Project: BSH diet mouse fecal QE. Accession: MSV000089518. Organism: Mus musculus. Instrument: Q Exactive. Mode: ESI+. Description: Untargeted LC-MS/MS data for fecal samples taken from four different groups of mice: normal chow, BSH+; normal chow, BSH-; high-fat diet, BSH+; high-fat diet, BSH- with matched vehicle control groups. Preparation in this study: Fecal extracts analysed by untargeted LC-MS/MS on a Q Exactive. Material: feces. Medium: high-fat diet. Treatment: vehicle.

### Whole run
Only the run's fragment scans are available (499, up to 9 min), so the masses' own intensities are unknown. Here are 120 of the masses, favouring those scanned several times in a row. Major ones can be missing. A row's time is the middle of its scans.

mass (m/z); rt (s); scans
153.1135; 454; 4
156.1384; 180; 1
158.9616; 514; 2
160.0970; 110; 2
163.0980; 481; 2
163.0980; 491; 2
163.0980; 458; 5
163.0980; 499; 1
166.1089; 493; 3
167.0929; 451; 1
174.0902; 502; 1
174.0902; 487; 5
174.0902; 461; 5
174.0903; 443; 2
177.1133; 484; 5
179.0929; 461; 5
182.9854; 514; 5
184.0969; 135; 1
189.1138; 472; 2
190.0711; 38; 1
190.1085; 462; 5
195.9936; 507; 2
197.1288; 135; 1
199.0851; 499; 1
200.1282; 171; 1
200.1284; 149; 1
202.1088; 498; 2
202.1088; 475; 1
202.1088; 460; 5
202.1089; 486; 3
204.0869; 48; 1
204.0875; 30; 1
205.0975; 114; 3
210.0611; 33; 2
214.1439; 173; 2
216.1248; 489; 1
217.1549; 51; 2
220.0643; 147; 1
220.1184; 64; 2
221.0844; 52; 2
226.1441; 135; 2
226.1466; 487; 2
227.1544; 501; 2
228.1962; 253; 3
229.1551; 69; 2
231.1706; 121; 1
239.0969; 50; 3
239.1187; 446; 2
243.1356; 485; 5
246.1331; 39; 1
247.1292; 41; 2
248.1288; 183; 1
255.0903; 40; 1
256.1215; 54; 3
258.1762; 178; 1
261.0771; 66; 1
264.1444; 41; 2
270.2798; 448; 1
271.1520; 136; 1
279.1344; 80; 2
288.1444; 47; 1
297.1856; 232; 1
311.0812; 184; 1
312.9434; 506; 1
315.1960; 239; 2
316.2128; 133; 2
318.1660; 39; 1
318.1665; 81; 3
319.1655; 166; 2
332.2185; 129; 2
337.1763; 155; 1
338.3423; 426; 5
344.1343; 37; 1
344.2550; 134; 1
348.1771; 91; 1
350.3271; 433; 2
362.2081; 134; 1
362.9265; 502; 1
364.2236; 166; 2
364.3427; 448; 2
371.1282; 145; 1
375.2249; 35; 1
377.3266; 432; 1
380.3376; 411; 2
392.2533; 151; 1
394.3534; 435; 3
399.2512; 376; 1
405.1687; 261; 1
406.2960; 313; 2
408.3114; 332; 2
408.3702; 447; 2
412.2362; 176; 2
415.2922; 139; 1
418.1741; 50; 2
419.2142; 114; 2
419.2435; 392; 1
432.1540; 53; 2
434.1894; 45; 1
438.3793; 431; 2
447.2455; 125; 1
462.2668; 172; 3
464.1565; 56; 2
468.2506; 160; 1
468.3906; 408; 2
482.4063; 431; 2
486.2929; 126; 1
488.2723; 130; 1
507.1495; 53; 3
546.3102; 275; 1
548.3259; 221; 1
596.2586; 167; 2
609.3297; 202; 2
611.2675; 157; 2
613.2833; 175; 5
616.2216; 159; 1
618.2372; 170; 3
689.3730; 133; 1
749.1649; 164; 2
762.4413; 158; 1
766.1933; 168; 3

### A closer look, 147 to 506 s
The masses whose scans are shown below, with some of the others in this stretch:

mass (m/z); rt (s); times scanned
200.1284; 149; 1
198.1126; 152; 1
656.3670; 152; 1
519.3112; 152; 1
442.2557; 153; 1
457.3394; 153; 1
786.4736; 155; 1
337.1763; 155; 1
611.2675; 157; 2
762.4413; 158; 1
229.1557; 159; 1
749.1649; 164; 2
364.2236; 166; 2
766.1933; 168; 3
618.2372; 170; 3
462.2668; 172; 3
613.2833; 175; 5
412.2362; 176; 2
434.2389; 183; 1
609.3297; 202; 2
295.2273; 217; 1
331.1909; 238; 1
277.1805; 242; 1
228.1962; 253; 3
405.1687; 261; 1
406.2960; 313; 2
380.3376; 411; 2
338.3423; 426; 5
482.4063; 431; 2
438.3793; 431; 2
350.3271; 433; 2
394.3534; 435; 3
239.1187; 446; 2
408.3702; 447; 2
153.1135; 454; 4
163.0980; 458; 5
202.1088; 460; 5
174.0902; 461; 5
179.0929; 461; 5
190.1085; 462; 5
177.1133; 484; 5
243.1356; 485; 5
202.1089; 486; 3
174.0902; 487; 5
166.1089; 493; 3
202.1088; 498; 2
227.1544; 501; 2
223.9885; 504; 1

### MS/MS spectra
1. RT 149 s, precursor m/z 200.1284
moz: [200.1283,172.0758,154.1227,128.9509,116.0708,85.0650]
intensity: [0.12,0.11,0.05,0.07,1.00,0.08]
Ion C10H18NO3+, likely [M+H]+ of C10H17NO3; structure open. (p = 0.94). Class: Carboxylic acids and derivatives.
Peak formulas, by exact mass:
- 200.1283: C10H18NO3+ (precursor)
- 154.1227: C9H16NO+ (loss of CH2O2)
- 116.0708: C5H10NO2+ (loss of C5H8O)
- 85.0650: C5H9O+
Candidates for C10H17NO3 [M+H]+, with the chance of each:
- 1-(3-methylbutanoyl)pyrrolidine-2-carboxylic acid, CC(C)CC(=O)N1CCCC1C(=O)O 0.15
- 1-(2-methylbutanoyl)pyrrolidine-2-carboxylic acid, CCC(C)C(=O)N1CCCC1C(=O)O 0.06
- 1-pentanoylpyrrolidine-2-carboxylic acid, CCCCC(=O)N1CCCC1C(=O)O (in silico) 0.03
- other 0.76

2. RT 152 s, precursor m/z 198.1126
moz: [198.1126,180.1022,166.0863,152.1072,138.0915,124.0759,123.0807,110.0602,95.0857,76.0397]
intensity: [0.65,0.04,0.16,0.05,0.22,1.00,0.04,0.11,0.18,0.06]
Ion C10H16NO3+, likely [M+H]+ of C10H15NO3; structure open. (p = 0.72).
Peak formulas, by exact mass:
- 198.1126: C10H16NO3+ (precursor)
- 180.1022: C10H14NO2+ (loss of H2O)
- 166.0863: C9H12NO2+ (loss of CH4O)
- 152.1072: C9H14NO+ (loss of CH2O2)
- 138.0915: C8H12NO+ (loss of C2H4O2)
- 124.0759: C7H10NO+ (loss of C3H6O2)
- 123.0807: C8H11O+ (loss of C2H5NO2)
- 110.0602: C6H8NO+ (loss of C4H8O2)
- 95.0857: C7H11+
- 76.0397: C2H6NO2+

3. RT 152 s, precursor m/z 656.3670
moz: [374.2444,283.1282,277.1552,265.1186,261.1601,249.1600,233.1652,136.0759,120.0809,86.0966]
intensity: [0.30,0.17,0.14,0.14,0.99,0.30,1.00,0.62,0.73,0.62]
Ion C34H50N5O8+, likely [M+H]+ of C34H49N5O8; structure open. (p = 1.00).
Peak formulas, by exact mass:
- 374.2444: C21H32N3O3+
- 277.1552: C15H21N2O3+
- 265.1186: C13H17N2O4+
- 261.1601: C15H21N2O2+
- 249.1600: C14H21N2O2+
- 233.1652: C14H21N2O+
- 136.0759: C8H10NO+
- 120.0809: C8H10N+
- 86.0966: C5H12N+
Candidates for C34H49N5O8 [M+H]+, with the chance of each:
- CC(C)CC(NC(=O)C(N)Cc1ccccc1)C(=O)NC(CC(C)C)C(=O)NC(Cc1ccc(O)cc1)C(=O)NC(C(=O)O)C(C)O (in silico) 0.11
- other 0.89

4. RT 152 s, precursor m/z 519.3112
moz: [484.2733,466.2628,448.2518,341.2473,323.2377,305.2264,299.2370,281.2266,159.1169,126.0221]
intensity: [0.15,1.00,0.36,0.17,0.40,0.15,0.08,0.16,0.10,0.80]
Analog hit: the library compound | CC(CCC(=O)O)C1CCC2C3C(O)CC4CC(NCCS(=O)(=O)O)CCC4(C)C3CCC12C | [M+NH4]+ | delta +1.9793 | +O -CH2. Formula C25H43NO7S, [M+NH4]+. Treat the relationship as a lead only.
Peak formulas, by exact mass:
- 484.2733: C25H42NO6S+ (loss of H2O + NH3)
- 466.2628: C25H40NO5S+ (loss of 2 H2O + NH3)
- 448.2518: C25H38NO4S+
- 341.2473: C23H33O2+
- 159.1169: C12H15+
- 126.0221: C2H8NO3S+

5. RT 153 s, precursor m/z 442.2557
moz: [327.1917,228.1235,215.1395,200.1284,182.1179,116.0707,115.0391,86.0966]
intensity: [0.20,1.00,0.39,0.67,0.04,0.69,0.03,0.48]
Ion C21H36N3O7+, likely [M+H]+ of C21H35N3O7; structure open. (p = 0.98). Class: Carboxylic acids and derivatives.
Peak formulas, by exact mass:
- 327.1917: C16H27N2O5+
- 228.1235: C11H18NO4+
- 215.1395: C10H19N2O3+
- 200.1284: C10H18NO3+
- 116.0707: C5H10NO2+
- 86.0966: C5H12N+
Candidates for C21H35N3O7 [M+H]+, with the chance of each:
- CC(C)CC(NC(=O)CCCC(=O)O)C(=O)NC(C(=O)N1CCCC1C(=O)O)C(C)C (in silico) 0.07
- CCC(C)C(NC(=O)CCCC(=O)O)C(=O)NC(C(=O)N1CCCC1C(=O)O)C(C)C (in silico) 0.04
- COC(=O)CCC(=O)NC(CC(C)C)C(=O)NC(C(=O)N1CCCC1C(=O)O)C(C)C 0.04
- other 0.85

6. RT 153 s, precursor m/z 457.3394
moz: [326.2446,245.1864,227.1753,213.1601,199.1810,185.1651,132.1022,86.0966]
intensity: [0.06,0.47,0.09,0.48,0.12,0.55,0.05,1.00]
Ion C23H45N4O5+, likely [M+H]+ of C23H44N4O5; structure open. (p = 0.97).
Peak formulas, by exact mass:
- 326.2446: C17H32N3O3+
- 245.1864: C12H25N2O3+
- 227.1753: C12H23N2O2+
- 213.1601: C11H21N2O2+
- 199.1810: C11H23N2O+
- 185.1651: C10H21N2O+
- 132.1022: C6H14NO2+
- 86.0966: C5H12N+

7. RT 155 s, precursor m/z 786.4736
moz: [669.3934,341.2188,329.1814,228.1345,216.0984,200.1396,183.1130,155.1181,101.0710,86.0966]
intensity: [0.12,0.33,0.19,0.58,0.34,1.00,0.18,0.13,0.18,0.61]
Ion C35H64N9O11+, likely [M+H]+ of C35H63N9O11; structure open. (p = 0.92). Class: Carboxylic acids and derivatives.
Peak formulas, by exact mass:
- 669.3934: C30H53N8O9+
- 341.2188: C16H29N4O4+
- 228.1345: C10H18N3O3+
- 216.0984: C8H14N3O4+
- 200.1396: C9H18N3O2+
- 183.1130: C9H15N2O2+
- 155.1181: C8H15N2O+
- 101.0710: C4H9N2O+
- 86.0966: C5H12N+

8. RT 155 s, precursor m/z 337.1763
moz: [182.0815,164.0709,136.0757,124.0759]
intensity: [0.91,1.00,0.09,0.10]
Composition C17H25N2O5+; not identified further. This ion alone may not settle the call. (p = 0.96).
Peak formulas, by exact mass:
- 182.0815: C9H12NO3+
- 164.0709: C9H10NO2+
- 136.0757: C8H10NO+
- 124.0759: C7H10NO+

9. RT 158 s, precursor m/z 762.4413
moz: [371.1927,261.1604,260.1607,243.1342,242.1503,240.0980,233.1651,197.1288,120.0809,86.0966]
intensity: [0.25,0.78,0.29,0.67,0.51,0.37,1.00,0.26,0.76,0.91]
Ion C37H60N7O10+, likely [M+H]+ of C37H59N7O10; structure open. (p = 0.97).
Peak formulas, by exact mass:
- 261.1604: C15H21N2O2+
- 260.1607: C11H22N3O4+
- 243.1342: C11H19N2O4+
- 242.1503: C11H20N3O3+
- 240.0980: C10H14N3O4+
- 233.1651: C14H21N2O+
- 197.1288: C10H17N2O2+
- 120.0809: C8H10N+
- 86.0966: C5H12N+

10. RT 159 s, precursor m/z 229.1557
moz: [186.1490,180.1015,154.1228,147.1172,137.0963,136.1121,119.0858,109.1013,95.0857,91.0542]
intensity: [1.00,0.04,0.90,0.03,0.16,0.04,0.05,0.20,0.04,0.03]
Composition C11H21N2O3+; not identified further. (p = 0.91).
Peak formulas, by exact mass:
- 186.1490: C10H20NO2+ (loss of HNCO)
- 154.1228: C9H16NO+ (loss of C2H5NO2)
- 137.0963: C9H13O+ (loss of C2H8N2O2)
- 119.0858: C9H11+
- 109.1013: C8H13+
- 95.0857: C7H11+
Candidates for C11H20N2O3 [M+H]+, with the chance of each:
- Desthiobiotin methyl ester, COC(=O)CCCCCC1NC(=O)NC1C 0.30
- other 0.70

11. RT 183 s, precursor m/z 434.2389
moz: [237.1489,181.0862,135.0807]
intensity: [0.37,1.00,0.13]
Ion C20H36NO9+, likely [M+NH4]+ of C20H32O9; structure open. (p = 0.74).
Peak formulas, by exact mass:
- 237.1489: C14H21O3+
- 181.0862: C10H13O3+
- 135.0807: C9H11O+

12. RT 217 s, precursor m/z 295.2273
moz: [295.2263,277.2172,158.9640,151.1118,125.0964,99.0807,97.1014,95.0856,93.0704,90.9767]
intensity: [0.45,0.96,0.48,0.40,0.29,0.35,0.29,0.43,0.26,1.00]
Composition C18H31O3+; not identified further. (p = 1.00).
Peak formulas, by exact mass:
- 295.2263: C18H31O3+ (precursor)
- 277.2172: C18H29O2+ (loss of H2O)
- 151.1118: C10H15O+
- 125.0964: C8H13O+
- 99.0807: C6H11O+
- 97.1014: C7H13+
- 95.0856: C7H11+
- 93.0704: C7H9+

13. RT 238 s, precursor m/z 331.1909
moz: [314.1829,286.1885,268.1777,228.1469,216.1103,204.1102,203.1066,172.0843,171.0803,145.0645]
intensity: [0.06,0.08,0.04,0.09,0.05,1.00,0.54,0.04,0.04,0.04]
Ion formula probably C20H27O4+. Much of the strong signal is not assigned to this ion.

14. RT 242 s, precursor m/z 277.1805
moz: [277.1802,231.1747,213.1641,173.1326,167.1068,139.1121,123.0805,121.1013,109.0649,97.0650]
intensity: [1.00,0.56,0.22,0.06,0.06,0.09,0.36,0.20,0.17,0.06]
Tentatively 13-Keto-8(14)-Podocarpen-18-oic acid, CC1(C(=O)O)CCCC2(C)C3CCC(=O)C=C3CCC12 (C17H24O3, [M+H]+). (p = 0.61).
Peak formulas, by exact mass:
- 277.1802: C17H25O3+ (precursor)
- 231.1747: C16H23O+ (loss of CH2O2)
- 213.1641: C16H21+ (loss of CH2O2 + H2O)
- 173.1326: C13H17+
- 167.1068: C10H15O2+
- 139.1121: C9H15O+
- 123.0805: C8H11O+
- 121.1013: C9H13+
- 109.0649: C7H9O+
- 97.0650: C6H9O+
Candidates for C17H24O3 [M+H]+, with the chance of each:
- 13-Keto-8(14)-Podocarpen-18-oic acid, CC1(C(=O)O)CCCC2(C)C3CCC(=O)C=C3CCC12 0.61
- CC1(C(=O)O)CCC2C(CCC3=CC(=O)CCC32C)C1 0.04
- CC(C)=C1CC(C)(C(=O)O)C23CCCC12CC(=O)CC3 0.03
- other 0.32

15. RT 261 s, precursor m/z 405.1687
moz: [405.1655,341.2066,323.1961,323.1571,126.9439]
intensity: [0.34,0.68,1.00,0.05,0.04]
Tentative formulas, best first: C19H34O3PS2+, score 0.10.

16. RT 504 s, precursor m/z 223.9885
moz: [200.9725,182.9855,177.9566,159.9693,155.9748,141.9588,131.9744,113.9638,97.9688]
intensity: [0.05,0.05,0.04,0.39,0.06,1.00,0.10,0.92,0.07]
Reads as inorganic or metal-containing ion. (p = 0.80)

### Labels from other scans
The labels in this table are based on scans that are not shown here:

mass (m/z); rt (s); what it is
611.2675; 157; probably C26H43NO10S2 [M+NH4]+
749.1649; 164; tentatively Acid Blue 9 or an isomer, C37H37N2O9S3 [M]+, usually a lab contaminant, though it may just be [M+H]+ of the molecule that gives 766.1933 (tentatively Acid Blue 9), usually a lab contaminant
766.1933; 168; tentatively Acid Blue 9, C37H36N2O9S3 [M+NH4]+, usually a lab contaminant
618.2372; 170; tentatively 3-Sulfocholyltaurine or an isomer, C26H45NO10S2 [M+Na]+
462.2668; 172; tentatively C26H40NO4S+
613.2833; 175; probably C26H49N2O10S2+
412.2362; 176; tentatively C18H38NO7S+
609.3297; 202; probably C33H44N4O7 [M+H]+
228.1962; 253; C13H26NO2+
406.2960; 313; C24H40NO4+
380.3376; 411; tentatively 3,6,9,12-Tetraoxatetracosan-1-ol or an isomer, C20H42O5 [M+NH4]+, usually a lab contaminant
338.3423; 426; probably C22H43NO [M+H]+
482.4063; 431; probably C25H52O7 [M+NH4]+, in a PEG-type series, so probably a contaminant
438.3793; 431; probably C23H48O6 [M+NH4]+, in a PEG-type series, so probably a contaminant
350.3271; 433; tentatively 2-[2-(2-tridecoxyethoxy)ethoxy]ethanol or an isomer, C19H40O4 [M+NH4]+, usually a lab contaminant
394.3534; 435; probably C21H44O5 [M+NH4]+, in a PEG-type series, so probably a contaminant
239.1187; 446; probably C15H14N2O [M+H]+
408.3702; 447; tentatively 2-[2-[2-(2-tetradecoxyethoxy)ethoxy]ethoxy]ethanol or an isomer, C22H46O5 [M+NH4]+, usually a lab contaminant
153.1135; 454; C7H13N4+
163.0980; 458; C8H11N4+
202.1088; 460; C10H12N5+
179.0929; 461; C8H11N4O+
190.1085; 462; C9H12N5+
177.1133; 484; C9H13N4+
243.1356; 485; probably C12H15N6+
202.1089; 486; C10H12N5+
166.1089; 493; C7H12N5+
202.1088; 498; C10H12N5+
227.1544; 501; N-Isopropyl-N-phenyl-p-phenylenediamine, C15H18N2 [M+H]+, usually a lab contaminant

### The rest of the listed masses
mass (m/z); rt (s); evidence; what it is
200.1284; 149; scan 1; probably C10H17NO3 [M+H]+
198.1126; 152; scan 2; probably C10H15NO3 [M+H]+
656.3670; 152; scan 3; probably C34H49N5O8 [M+H]+
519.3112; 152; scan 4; probably C25H43NO7S [M+NH4]+
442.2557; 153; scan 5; probably C21H35N3O7 [M+H]+
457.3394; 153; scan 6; probably C23H44N4O5 [M+H]+
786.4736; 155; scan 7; probably C35H63N9O11 [M+H]+
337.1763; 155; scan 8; probably C17H25N2O5+
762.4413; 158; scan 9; probably C37H59N7O10 [M+H]+
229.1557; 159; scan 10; C11H21N2O3+
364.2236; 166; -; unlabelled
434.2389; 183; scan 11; probably C20H32O9 [M+NH4]+
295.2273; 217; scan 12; C18H31O3+
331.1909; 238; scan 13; tentatively C20H27O4+ (the spectrum may be mixed)
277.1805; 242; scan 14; tentatively 13-Keto-8(14)-Podocarpen-18-oic acid, C17H24O3 [M+H]+
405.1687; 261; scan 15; unlabelled
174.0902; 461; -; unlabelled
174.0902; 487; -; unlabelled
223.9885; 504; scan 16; probably an inorganic or metal-containing ion